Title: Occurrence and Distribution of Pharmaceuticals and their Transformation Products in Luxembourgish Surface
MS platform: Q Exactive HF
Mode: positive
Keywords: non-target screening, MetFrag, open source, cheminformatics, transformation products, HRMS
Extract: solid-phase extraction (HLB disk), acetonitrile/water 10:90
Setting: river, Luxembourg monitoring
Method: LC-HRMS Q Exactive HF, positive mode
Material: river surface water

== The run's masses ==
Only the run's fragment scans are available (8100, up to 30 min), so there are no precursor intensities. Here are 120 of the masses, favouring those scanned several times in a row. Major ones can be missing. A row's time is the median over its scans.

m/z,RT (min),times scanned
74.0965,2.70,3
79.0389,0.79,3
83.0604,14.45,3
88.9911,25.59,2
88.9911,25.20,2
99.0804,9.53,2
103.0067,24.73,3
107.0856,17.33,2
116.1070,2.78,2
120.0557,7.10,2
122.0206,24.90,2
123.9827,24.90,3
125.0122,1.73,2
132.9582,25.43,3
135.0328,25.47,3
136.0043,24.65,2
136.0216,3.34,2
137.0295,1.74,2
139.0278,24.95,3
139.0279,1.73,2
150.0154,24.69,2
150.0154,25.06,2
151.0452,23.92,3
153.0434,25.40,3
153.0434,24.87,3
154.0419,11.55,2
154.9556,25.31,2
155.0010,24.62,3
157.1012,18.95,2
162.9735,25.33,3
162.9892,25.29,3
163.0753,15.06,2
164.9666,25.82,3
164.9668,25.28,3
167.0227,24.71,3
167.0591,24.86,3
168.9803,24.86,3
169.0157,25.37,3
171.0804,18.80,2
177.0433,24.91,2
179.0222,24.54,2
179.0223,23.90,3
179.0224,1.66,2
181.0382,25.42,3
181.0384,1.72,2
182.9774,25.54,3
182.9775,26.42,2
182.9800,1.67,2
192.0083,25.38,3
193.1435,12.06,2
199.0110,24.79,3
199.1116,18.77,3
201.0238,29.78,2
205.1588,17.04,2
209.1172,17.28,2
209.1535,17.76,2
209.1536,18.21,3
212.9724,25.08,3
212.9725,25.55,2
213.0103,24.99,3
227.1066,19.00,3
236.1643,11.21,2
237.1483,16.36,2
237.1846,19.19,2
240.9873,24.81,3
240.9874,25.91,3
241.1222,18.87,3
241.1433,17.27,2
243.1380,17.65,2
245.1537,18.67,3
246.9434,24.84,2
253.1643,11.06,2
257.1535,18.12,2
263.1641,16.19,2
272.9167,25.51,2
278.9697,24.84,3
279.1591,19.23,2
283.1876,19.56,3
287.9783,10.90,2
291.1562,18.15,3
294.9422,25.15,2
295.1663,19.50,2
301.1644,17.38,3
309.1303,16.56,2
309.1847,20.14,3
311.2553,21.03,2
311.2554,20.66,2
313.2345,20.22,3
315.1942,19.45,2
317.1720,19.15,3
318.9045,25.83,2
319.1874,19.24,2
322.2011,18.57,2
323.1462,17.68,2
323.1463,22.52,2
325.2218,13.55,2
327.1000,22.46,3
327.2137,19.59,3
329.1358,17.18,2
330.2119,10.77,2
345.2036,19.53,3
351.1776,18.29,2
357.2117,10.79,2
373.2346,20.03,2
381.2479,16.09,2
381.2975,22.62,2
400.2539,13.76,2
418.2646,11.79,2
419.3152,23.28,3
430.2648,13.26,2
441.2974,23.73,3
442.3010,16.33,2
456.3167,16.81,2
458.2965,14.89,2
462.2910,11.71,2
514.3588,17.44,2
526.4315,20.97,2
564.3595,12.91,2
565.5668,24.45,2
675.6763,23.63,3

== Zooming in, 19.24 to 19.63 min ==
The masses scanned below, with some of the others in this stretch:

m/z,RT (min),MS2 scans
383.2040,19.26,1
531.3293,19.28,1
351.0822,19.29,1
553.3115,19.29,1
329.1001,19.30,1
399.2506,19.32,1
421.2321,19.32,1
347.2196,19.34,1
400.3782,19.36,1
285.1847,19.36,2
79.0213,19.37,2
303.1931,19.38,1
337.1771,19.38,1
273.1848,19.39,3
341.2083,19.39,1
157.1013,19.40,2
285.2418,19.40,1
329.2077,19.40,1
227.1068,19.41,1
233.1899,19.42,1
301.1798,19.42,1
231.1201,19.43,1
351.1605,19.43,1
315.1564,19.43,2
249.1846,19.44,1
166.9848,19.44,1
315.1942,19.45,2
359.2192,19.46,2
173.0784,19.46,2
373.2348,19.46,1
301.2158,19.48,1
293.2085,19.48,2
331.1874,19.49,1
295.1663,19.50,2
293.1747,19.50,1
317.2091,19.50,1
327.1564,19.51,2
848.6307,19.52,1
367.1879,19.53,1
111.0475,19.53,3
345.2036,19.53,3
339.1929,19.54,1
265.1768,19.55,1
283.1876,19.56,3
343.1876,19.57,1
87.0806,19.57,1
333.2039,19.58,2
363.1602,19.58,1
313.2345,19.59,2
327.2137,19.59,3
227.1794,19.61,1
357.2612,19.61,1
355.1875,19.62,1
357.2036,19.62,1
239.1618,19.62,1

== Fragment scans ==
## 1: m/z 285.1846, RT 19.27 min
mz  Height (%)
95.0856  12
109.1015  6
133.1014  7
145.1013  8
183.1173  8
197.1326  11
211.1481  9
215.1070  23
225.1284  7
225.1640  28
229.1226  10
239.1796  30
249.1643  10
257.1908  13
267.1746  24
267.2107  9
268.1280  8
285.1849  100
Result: The ion is C19H25O2+. Confidence 1.00.
Peak formulas, by exact mass: 95.0856 C7H11+; 109.1015 C8H13+; 133.1014 C10H13+; 145.1013 C11H13+; 183.1173 C14H15+; 197.1326 C15H17+ loss of C4H8O2; 211.1481 C16H19+ loss of C3H6O2; 215.1070 C14H15O2+ loss of C5H10; 225.1284 C16H17O+ loss of C3H8O; 225.1640 C17H21+ loss of C2H4O2; 229.1226 C15H17O2+ loss of C4H8; 239.1796 C18H23+ loss of CH2O2; 249.1643 C19H21+ loss of 2 H2O; 257.1908 C18H25O+ loss of CO; 267.1746 C19H23O+ loss of H2O; 285.1849 C19H25O2+ precursor

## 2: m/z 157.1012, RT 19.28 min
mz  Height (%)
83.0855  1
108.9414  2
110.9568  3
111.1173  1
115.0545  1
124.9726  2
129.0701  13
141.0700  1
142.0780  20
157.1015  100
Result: The ion is C12H13+. Confidence 1.00.
Peak formulas, by exact mass: 115.0545 C9H7+ loss of C3H6; 129.0701 C10H9+ loss of C2H4; 141.0700 C11H9+ loss of CH4; 142.0780 C11H10+•; 157.1015 C12H13+ precursor

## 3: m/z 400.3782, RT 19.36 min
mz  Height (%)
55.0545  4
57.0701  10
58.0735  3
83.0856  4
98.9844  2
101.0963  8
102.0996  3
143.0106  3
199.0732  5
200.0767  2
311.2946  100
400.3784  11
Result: [M]+ of C24H50NO3; a weak lead is 2-hydroxyethyl-dimethyl-(2-octadecanoyloxyethyl)azanium, CCCCCCCCCCCCCCCCCC(=O)OCC[N+](C)(C)CCO or something close to it. Confidence 0.52.
Peak formulas, by exact mass: 57.0701 C4H9+; 101.0963 C6H13O+; 311.2946 C20H39O2+ loss of C4H11NO; 400.3784 C24H50NO3+ precursor

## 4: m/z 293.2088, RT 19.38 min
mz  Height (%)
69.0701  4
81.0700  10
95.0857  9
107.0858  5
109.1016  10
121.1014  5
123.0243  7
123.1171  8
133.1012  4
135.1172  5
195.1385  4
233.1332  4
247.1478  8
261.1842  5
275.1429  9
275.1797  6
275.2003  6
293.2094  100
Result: Tentative composition C16H30NaO3+. Another ion of the same compound would help confirm this. Confidence 0.83.
Peak formulas, by exact mass: 69.0701 C5H9+; 81.0700 C6H9+; 95.0857 C7H11+; 107.0858 C8H11+; 109.1016 C8H13+; 121.1014 C9H13+; 123.1171 C9H15+; 133.1012 C10H13+; 135.1172 C10H15+; 195.1385 C12H19O2+; 293.2094 C16H30NaO3+ precursor

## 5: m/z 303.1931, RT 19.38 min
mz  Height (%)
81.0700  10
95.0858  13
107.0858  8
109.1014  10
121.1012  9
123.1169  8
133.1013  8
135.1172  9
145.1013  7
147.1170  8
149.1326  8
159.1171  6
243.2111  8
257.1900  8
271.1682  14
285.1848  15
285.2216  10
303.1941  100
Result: Precursor loses CH4O to 271.1682. Fragments with one fitting formula: 149.1326 C11H17+, 147.1170 C11H15+, 135.1172 C10H15+, 133.1013 C10H13+, 123.1169 C9H15+, 121.1012 C9H13+, 109.1014 C8H13+, 107.0858 C8H11+, 95.0858 C7H11+, 81.0700 C6H9+.

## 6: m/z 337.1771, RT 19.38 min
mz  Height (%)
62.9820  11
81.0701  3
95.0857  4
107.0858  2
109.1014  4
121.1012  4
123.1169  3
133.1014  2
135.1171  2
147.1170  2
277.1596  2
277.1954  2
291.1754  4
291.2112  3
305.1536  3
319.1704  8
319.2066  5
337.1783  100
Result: Tentative composition C20H26NaO3+. A better scan would help confirm this. Confidence 0.85.
Peak formulas, by exact mass: 81.0701 C6H9+; 95.0857 C7H11+; 107.0858 C8H11+; 109.1014 C8H13+; 121.1012 C9H13+; 123.1169 C9H15+; 133.1014 C10H13+; 135.1171 C10H15+; 147.1170 C11H15+; 277.1596 C20H21O+; 337.1783 C20H26NaO3+ precursor

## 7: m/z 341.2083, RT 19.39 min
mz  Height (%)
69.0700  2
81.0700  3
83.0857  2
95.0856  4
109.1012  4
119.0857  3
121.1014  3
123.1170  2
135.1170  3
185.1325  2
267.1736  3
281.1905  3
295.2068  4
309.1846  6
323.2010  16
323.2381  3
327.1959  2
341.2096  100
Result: Likely formula C20H30O3 ([M+Na]+, ion C20H30NaO3+). Confidence 0.80.
Peak formulas, by exact mass: 69.0700 C5H9+; 81.0700 C6H9+; 83.0857 C6H11+; 95.0856 C7H11+; 109.1012 C8H13+; 119.0857 C9H11+; 121.1014 C9H13+; 123.1170 C9H15+; 135.1170 C10H15+; 185.1325 C14H17+; 281.1905 C20H25O+; 341.2096 C20H30NaO3+ precursor

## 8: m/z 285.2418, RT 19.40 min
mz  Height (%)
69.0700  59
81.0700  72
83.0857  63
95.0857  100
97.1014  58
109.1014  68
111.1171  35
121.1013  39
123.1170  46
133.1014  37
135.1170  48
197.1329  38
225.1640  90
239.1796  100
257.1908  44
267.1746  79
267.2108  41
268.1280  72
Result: Likely formula C17H32O3 ([M+H]+, ion C17H33O3+). Confidence 0.74.
Peak formulas, by exact mass: 69.0700 C5H9+; 81.0700 C6H9+; 83.0857 C6H11+; 95.0857 C7H11+; 97.1014 C7H13+; 109.1014 C8H13+; 111.1171 C8H15+; 121.1013 C9H13+; 123.1170 C9H15+; 133.1014 C10H13+; 135.1170 C10H15+

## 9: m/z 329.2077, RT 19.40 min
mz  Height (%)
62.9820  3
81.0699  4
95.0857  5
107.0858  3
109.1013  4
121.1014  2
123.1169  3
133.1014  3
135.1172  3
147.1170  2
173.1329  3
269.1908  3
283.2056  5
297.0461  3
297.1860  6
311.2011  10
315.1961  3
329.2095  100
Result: Tentative composition C19H30NaO3+. Another ion of the same compound would help confirm this. Confidence 0.85.
Peak formulas, by exact mass: 81.0699 C6H9+; 95.0857 C7H11+; 107.0858 C8H11+; 109.1013 C8H13+; 121.1014 C9H13+; 123.1169 C9H15+; 133.1014 C10H13+; 135.1172 C10H15+; 147.1170 C11H15+; 173.1329 C13H17+; 269.1908 C19H25O+; 329.2095 C19H30NaO3+ precursor

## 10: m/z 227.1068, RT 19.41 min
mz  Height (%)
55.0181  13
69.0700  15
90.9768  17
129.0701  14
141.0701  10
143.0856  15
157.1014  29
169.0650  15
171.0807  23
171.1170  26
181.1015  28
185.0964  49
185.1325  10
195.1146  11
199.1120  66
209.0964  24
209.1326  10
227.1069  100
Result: The ion is C15H15O2+. Confidence 1.00.
Peak formulas, by exact mass: 55.0181 C3H3O+; 69.0700 C5H9+; 129.0701 C10H9+ loss of C5H6O2; 141.0701 C11H9+ loss of C4H6O2; 143.0856 C11H11+ loss of C4H4O2; 157.1014 C12H13+ loss of C3H2O2; 169.0650 C12H9O+ loss of C3H6O; 171.0807 C12H11O+ loss of C3H4O; 171.1170 C13H15+ loss of C2O2; 181.1015 C14H13+ loss of CH2O2; 185.0964 C13H13O+ loss of C2H2O; 199.1120 C14H15O+ loss of CO; 209.0964 C15H13O+ loss of H2O; 227.1069 C15H15O2+ precursor

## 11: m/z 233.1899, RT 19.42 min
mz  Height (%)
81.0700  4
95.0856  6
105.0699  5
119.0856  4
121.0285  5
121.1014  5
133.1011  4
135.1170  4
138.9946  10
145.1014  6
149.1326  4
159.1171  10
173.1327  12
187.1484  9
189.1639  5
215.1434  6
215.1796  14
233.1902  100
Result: The ion is C16H25O+. Confidence 1.00.
Peak formulas, by exact mass: 81.0700 C6H9+; 95.0856 C7H11+; 105.0699 C8H9+; 119.0856 C9H11+; 121.1014 C9H13+; 133.1011 C10H13+; 135.1170 C10H15+ loss of C6H10O; 145.1014 C11H13+ loss of C5H12O; 149.1326 C11H17+ loss of C5H8O; 159.1171 C12H15+ loss of C4H10O; 173.1327 C13H17+ loss of C3H8O; 187.1484 C14H19+ loss of C2H6O; 189.1639 C14H21+ loss of C2H4O; 215.1796 C16H23+ loss of H2O; 233.1902 C16H25O+ precursor

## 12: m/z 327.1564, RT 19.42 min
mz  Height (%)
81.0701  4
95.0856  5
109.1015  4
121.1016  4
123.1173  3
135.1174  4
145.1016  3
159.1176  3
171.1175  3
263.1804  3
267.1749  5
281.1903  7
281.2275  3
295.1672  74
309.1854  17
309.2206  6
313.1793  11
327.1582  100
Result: Tentative composition C18H24NaO4+. A better scan would help confirm this.

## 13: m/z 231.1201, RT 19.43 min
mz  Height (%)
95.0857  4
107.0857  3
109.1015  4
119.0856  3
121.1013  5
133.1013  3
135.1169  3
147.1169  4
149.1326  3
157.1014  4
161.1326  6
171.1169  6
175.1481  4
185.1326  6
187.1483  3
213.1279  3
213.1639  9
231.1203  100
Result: Fragments with one fitting formula: 171.1169 C13H15+, 157.1014 C12H13+, 147.1169 C11H15+, 133.1013 C10H13+, 121.1013 C9H13+, 119.0856 C9H11+, 107.0857 C8H11+, 95.0857 C7H11+.

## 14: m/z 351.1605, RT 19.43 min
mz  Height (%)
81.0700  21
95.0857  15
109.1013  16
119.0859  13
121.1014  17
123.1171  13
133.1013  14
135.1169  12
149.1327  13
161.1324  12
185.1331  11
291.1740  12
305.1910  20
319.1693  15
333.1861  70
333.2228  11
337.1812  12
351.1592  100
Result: Tentative composition C22H23O4+. May be an in-source fragment. Confidence 0.53.
Peak formulas, by exact mass: 81.0700 C6H9+; 95.0857 C7H11+; 109.1013 C8H13+; 119.0859 C9H11+; 121.1014 C9H13+; 123.1171 C9H15+; 133.1013 C10H13+; 135.1169 C10H15+; 149.1327 C11H17+; 161.1324 C12H17+; 185.1331 C14H17+; 351.1592 C22H23O4+ precursor

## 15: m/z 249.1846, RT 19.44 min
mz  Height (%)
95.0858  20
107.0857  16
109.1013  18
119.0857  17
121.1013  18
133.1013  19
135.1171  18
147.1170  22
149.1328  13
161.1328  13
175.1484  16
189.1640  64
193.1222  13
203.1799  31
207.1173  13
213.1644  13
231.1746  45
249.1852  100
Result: The ion is C16H25O2+. Confidence 1.00.
Peak formulas, by exact mass: 95.0858 C7H11+; 107.0857 C8H11+; 109.1013 C8H13+; 119.0857 C9H11+; 121.1013 C9H13+; 133.1013 C10H13+; 135.1171 C10H15+; 147.1170 C11H15+; 149.1328 C11H17+; 161.1328 C12H17+ loss of C4H8O2; 175.1484 C13H19+ loss of C3H6O2; 189.1640 C14H21+ loss of C2H4O2; 193.1222 C12H17O2+ loss of C4H8; 203.1799 C15H23+ loss of CH2O2; 213.1644 C16H21+ loss of 2 H2O; 231.1746 C16H23O+ loss of H2O; 249.1852 C16H25O2+ precursor

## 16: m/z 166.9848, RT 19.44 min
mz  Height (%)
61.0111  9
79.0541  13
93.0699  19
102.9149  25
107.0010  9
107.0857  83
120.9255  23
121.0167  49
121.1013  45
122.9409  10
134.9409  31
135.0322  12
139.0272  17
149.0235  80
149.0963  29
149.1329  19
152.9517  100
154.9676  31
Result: Reads as inorganic or metal-containing ion. A better scan would help confirm this. Confidence 0.78.

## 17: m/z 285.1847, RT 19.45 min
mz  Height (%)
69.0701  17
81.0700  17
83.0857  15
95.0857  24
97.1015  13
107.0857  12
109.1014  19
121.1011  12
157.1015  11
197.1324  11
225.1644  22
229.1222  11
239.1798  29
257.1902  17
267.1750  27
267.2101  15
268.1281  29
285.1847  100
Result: The ion is C19H25O2+. Confidence 1.00.
Peak formulas, by exact mass: 69.0701 C5H9+; 81.0700 C6H9+; 83.0857 C6H11+; 95.0857 C7H11+; 97.1015 C7H13+; 107.0857 C8H11+; 109.1014 C8H13+; 121.1011 C9H13+; 157.1015 C12H13+; 197.1324 C15H17+ loss of C4H8O2; 225.1644 C17H21+ loss of C2H4O2; 229.1222 C15H17O2+ loss of C4H8; 239.1798 C18H23+ loss of CH2O2; 257.1902 C18H25O+ loss of CO; 267.1750 C19H23O+ loss of H2O; 285.1847 C19H25O2+ precursor

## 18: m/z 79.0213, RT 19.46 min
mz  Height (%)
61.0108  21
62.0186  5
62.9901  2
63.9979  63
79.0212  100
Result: Dimethyl sulfoxide, C[S+](C)[O-]; C2H6OS, [M+H]+. No standard was run. Confidence 0.90.
Ranked candidates for C2H6OS [M+H]+: Dimethyl sulfoxide, C[S+](C)[O-] (0.90); other (0.10)
Peak formulas, by exact mass: 61.0108 C2H5S+ loss of H2O; 79.0212 C2H7OS+ precursor

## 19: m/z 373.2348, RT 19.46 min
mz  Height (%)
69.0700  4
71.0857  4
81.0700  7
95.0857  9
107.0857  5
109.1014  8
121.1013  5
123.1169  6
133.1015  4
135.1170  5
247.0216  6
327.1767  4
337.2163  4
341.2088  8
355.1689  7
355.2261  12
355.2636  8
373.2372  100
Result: Tentative composition C21H34NaO4+. Confidence 0.61.
Peak formulas, by exact mass: 69.0700 C5H9+; 71.0857 C5H11+; 81.0700 C6H9+; 95.0857 C7H11+; 107.0857 C8H11+; 109.1014 C8H13+; 121.1013 C9H13+; 123.1169 C9H15+; 133.1015 C10H13+; 135.1170 C10H15+; 341.2088 C20H30NaO3+ loss of CH4O; 355.2261 C21H32NaO3+ loss of H2O; 373.2372 C21H34NaO4+ precursor

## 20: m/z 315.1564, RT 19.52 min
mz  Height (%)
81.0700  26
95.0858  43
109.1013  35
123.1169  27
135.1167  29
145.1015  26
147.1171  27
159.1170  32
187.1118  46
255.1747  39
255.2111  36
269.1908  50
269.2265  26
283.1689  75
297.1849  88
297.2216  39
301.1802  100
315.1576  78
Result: Likely formula C17H24O4 ([M+Na]+, ion C17H24NaO4+). A better scan would help confirm this. Confidence 0.89.
Peak formulas, by exact mass: 81.0700 C6H9+; 95.0858 C7H11+; 109.1013 C8H13+; 123.1169 C9H15+; 135.1167 C10H15+; 145.1015 C11H13+; 147.1171 C11H15+; 159.1170 C12H15+; 187.1118 C13H15O+; 315.1576 C17H24NaO4+ precursor

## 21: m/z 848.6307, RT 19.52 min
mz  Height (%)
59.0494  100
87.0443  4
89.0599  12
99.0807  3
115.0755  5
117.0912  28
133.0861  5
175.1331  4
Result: [M+NH4]+ of C42H86O15, probably CC(O)COC(C)COC(C)COC(C)COC(C)COC(C)COC(C)COC(C)COC(C)COC(C)COC(C)COC(C)COC(C)COC(C)CO. Confidence 0.77. Class: Organooxygen compounds.
Ranked candidates for C42H86O15 [M+NH4]+: CC(O)COC(C)COC(C)COC(C)COC(C)COC(C)COC(C)COC(C)COC(C)COC(C)COC(C)COC(C)COC(C)COC(C)CO (0.77); other (0.23)
Peak formulas, by exact mass: 59.0494 C3H7O+; 87.0443 C4H7O2+; 89.0599 C4H9O2+ from *COC(C)CO; 115.0755 C6H11O2+; 117.0912 C6H13O2+; 133.0861 C6H13O3+; 175.1331 C9H19O3+

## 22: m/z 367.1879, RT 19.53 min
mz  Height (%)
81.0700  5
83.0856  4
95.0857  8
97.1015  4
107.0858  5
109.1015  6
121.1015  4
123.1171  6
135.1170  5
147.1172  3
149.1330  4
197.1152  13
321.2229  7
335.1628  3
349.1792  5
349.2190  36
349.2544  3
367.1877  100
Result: Likely formula C21H28O4 ([M+Na]+, ion C21H28NaO4+). Confidence 0.70.
Peak formulas, by exact mass: 81.0700 C6H9+; 83.0856 C6H11+; 95.0857 C7H11+; 97.1015 C7H13+; 107.0858 C8H11+; 109.1015 C8H13+; 121.1015 C9H13+; 123.1171 C9H15+; 135.1170 C10H15+; 147.1172 C11H15+; 149.1330 C11H17+; 197.1152 C9H18NaO3+; 335.1628 C20H24NaO3+ loss of CH4O; 349.1792 C21H26NaO3+ loss of H2O; 367.1877 C21H28NaO4+ precursor

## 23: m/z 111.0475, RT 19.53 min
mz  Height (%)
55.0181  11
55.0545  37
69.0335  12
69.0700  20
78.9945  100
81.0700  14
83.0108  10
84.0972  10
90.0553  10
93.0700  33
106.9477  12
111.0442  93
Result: Not annotated.

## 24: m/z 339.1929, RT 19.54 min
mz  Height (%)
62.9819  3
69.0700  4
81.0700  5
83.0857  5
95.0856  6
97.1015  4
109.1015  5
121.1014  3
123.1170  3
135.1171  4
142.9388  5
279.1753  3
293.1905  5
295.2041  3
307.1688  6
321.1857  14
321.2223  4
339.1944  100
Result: Likely formula C20H28O3 ([M+Na]+, ion C20H28NaO3+). Confidence 0.96.
Peak formulas, by exact mass: 69.0700 C5H9+; 81.0700 C6H9+; 83.0857 C6H11+; 95.0856 C7H11+; 97.1015 C7H13+; 109.1015 C8H13+; 121.1014 C9H13+; 123.1170 C9H15+; 135.1171 C10H15+; 279.1753 C20H23O+; 295.2041 C19H28NaO+ loss of CO2; 339.1944 C20H28NaO3+ precursor

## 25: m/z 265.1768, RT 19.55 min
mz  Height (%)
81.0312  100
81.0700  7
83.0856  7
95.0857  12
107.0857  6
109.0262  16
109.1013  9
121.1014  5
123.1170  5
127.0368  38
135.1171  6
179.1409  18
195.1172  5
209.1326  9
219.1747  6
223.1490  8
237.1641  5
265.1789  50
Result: Fragments with one fitting formula: 109.1013 C8H13+, 95.0857 C7H11+, 83.0856 C6H11+, 81.0700 C6H9+.

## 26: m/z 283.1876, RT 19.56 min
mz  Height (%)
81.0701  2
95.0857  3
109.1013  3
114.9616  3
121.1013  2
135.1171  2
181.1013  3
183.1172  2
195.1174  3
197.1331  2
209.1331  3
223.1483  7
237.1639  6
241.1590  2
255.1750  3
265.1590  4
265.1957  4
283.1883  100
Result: Fragments with one fitting formula: 81.0701 C6H9+.

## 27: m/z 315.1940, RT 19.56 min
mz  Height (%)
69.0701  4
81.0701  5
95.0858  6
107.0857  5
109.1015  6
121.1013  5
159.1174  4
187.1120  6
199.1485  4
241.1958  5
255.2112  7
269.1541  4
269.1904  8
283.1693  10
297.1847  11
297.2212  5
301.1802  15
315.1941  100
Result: Precursor loses H2O to 297.1847, CH4O to 283.1693. Fragments with one fitting formula: 159.1174 C12H15+, 121.1013 C9H13+, 109.1015 C8H13+, 107.0857 C8H11+, 95.0858 C7H11+, 81.0701 C6H9+, 69.0701 C5H9+. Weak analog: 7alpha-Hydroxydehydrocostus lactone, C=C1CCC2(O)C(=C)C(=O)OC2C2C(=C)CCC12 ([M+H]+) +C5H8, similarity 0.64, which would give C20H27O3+.

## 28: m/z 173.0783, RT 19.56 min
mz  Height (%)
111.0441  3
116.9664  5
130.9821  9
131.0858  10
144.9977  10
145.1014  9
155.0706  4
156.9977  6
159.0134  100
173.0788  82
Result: Tentative composition C6H14NaO4+. Another ion of the same compound would help confirm this.

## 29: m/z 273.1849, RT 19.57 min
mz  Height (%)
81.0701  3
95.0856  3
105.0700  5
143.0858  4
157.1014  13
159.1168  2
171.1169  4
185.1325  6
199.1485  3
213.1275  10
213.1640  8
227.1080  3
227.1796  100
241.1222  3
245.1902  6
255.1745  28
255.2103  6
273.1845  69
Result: The ion is C18H25O2+. Confidence 1.00.
Peak formulas, by exact mass: 105.0700 C8H9+; 157.1014 C12H13+; 185.1325 C14H17+ loss of C4H8O2; 213.1275 C15H17O+ loss of C3H8O; 213.1640 C16H21+ loss of C2H4O2; 227.1796 C17H23+ loss of CH2O2; 245.1902 C17H25O+ loss of CO; 255.1745 C18H23O+ loss of H2O; 273.1845 C18H25O2+ precursor

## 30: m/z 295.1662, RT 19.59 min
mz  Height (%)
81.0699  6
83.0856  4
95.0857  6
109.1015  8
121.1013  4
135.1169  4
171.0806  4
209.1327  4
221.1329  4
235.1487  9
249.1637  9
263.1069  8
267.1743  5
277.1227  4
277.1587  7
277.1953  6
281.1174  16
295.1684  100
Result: Tentative composition C18H24NaO2+. Another ion of the same compound would help confirm this. Confidence 0.61.
Peak formulas, by exact mass: 81.0699 C6H9+; 83.0856 C6H11+; 95.0857 C7H11+; 109.1015 C8H13+; 121.1013 C9H13+; 135.1169 C10H15+; 171.0806 C12H11O+; 209.1327 C16H17+; 221.1329 C17H17+; 235.1487 C18H19+; 295.1684 C18H24NaO2+ precursor

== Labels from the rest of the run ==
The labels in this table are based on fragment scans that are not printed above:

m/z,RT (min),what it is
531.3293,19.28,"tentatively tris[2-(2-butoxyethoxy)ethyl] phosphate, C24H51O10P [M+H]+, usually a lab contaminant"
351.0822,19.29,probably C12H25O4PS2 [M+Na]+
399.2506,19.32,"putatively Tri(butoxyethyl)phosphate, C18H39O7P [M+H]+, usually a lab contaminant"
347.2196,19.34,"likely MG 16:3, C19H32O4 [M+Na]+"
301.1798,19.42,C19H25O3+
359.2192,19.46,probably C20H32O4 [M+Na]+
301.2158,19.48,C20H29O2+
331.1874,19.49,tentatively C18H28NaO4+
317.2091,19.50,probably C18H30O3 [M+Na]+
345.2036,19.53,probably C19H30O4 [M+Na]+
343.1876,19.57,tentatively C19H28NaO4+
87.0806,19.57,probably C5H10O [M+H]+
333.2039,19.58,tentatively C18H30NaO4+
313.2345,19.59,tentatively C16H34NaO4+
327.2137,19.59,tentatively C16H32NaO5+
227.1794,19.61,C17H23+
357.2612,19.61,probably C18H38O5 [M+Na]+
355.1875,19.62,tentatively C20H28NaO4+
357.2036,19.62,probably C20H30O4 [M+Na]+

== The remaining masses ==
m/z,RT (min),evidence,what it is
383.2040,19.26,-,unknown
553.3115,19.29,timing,"probably [M+Na]+ of the molecule that gives 531.3293 (tentatively tris[2-(2-butoxyethoxy)ethyl] phosphate), usually a lab contaminant"
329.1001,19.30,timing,probably [M+H]+ of the molecule that gives 351.0822 (C12H25O4PS2)
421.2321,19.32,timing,"probably [M+Na]+ of the molecule that gives 399.2506 (putatively Tri(butoxyethyl)phosphate), usually a lab contaminant"
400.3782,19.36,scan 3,"tentatively 2-hydroxyethyl-dimethyl-(2-octadecanoyloxyethyl)azanium or an isomer, C24H50NO3 [M]+, usually a lab contaminant"
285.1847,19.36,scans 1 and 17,C19H25O2+
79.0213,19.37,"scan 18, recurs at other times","Dimethyl sulfoxide, C2H6OS [M+H]+, usually a lab contaminant (perhaps background, or a peak's tail)"
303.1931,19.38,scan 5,unknown
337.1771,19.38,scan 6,tentatively C20H26NaO3+
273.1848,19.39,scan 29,C18H25O2+
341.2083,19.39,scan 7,probably C20H30O3 [M+Na]+
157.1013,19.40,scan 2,C12H13+
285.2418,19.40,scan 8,probably C17H32O3 [M+H]+
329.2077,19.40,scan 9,tentatively C19H30NaO3+
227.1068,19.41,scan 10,C15H15O2+
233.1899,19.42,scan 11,C16H25O+
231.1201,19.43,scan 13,unknown
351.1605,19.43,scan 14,tentatively C22H23O4+
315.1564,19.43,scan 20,probably C17H24O4 [M+Na]+
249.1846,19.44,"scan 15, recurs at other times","C16H25O2+ (perhaps background, or a peak's tail)"
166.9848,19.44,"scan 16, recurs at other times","probably an inorganic or metal-containing ion (perhaps background, or a peak's tail)"
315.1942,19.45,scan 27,unknown
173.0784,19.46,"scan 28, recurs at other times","tentatively C6H14NaO4+ (perhaps background, or a peak's tail)"
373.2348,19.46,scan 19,tentatively C21H34NaO4+
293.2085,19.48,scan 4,tentatively C16H30NaO3+
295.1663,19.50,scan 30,tentatively C18H24NaO2+
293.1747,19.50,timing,probably [M+H]+ of the molecule that gives 315.1564 (C17H24O4)
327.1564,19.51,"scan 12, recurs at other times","tentatively C18H24NaO4+ (perhaps background, or a peak's tail)"
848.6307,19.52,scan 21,"likely CC(O)COC(C)COC(C)COC(C)COC(C)COC(C)COC(C)COC(C)COC(C)COC(C)COC(C)COC(C)COC(C)COC(C)CO, C42H86O15 [M+NH4]+, usually a lab contaminant"
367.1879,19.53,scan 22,probably C21H28O4 [M+Na]+
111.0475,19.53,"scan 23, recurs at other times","unknown (perhaps background, or a peak's tail)"
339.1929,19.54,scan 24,probably C20H28O3 [M+Na]+
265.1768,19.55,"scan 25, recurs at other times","unknown (perhaps background, or a peak's tail)"
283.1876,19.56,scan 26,unknown
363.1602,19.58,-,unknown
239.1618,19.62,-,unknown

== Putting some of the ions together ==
- At 19.28 min, 2 masses probably come from one molecule, tentatively tris[2-(2-butoxyethoxy)ethyl] phosphate (C24H51O10P), usually a lab contaminant: 531.3293 [M+H]+ and 553.3115 [M+Na]+.
- At 19.29 min, 2 masses probably come from one molecule, C12H25O4PS2: 351.0822 [M+Na]+ and 329.1001 [M+H]+.
- At 19.32 min, 2 masses probably come from one molecule, putatively Tri(butoxyethyl)phosphate (C18H39O7P), usually a lab contaminant: 399.2506 [M+H]+ and 421.2321 [M+Na]+.
- At 19.43 min, 2 masses probably come from one molecule, C17H24O4: 315.1564 [M+Na]+ and 293.1747 [M+H]+.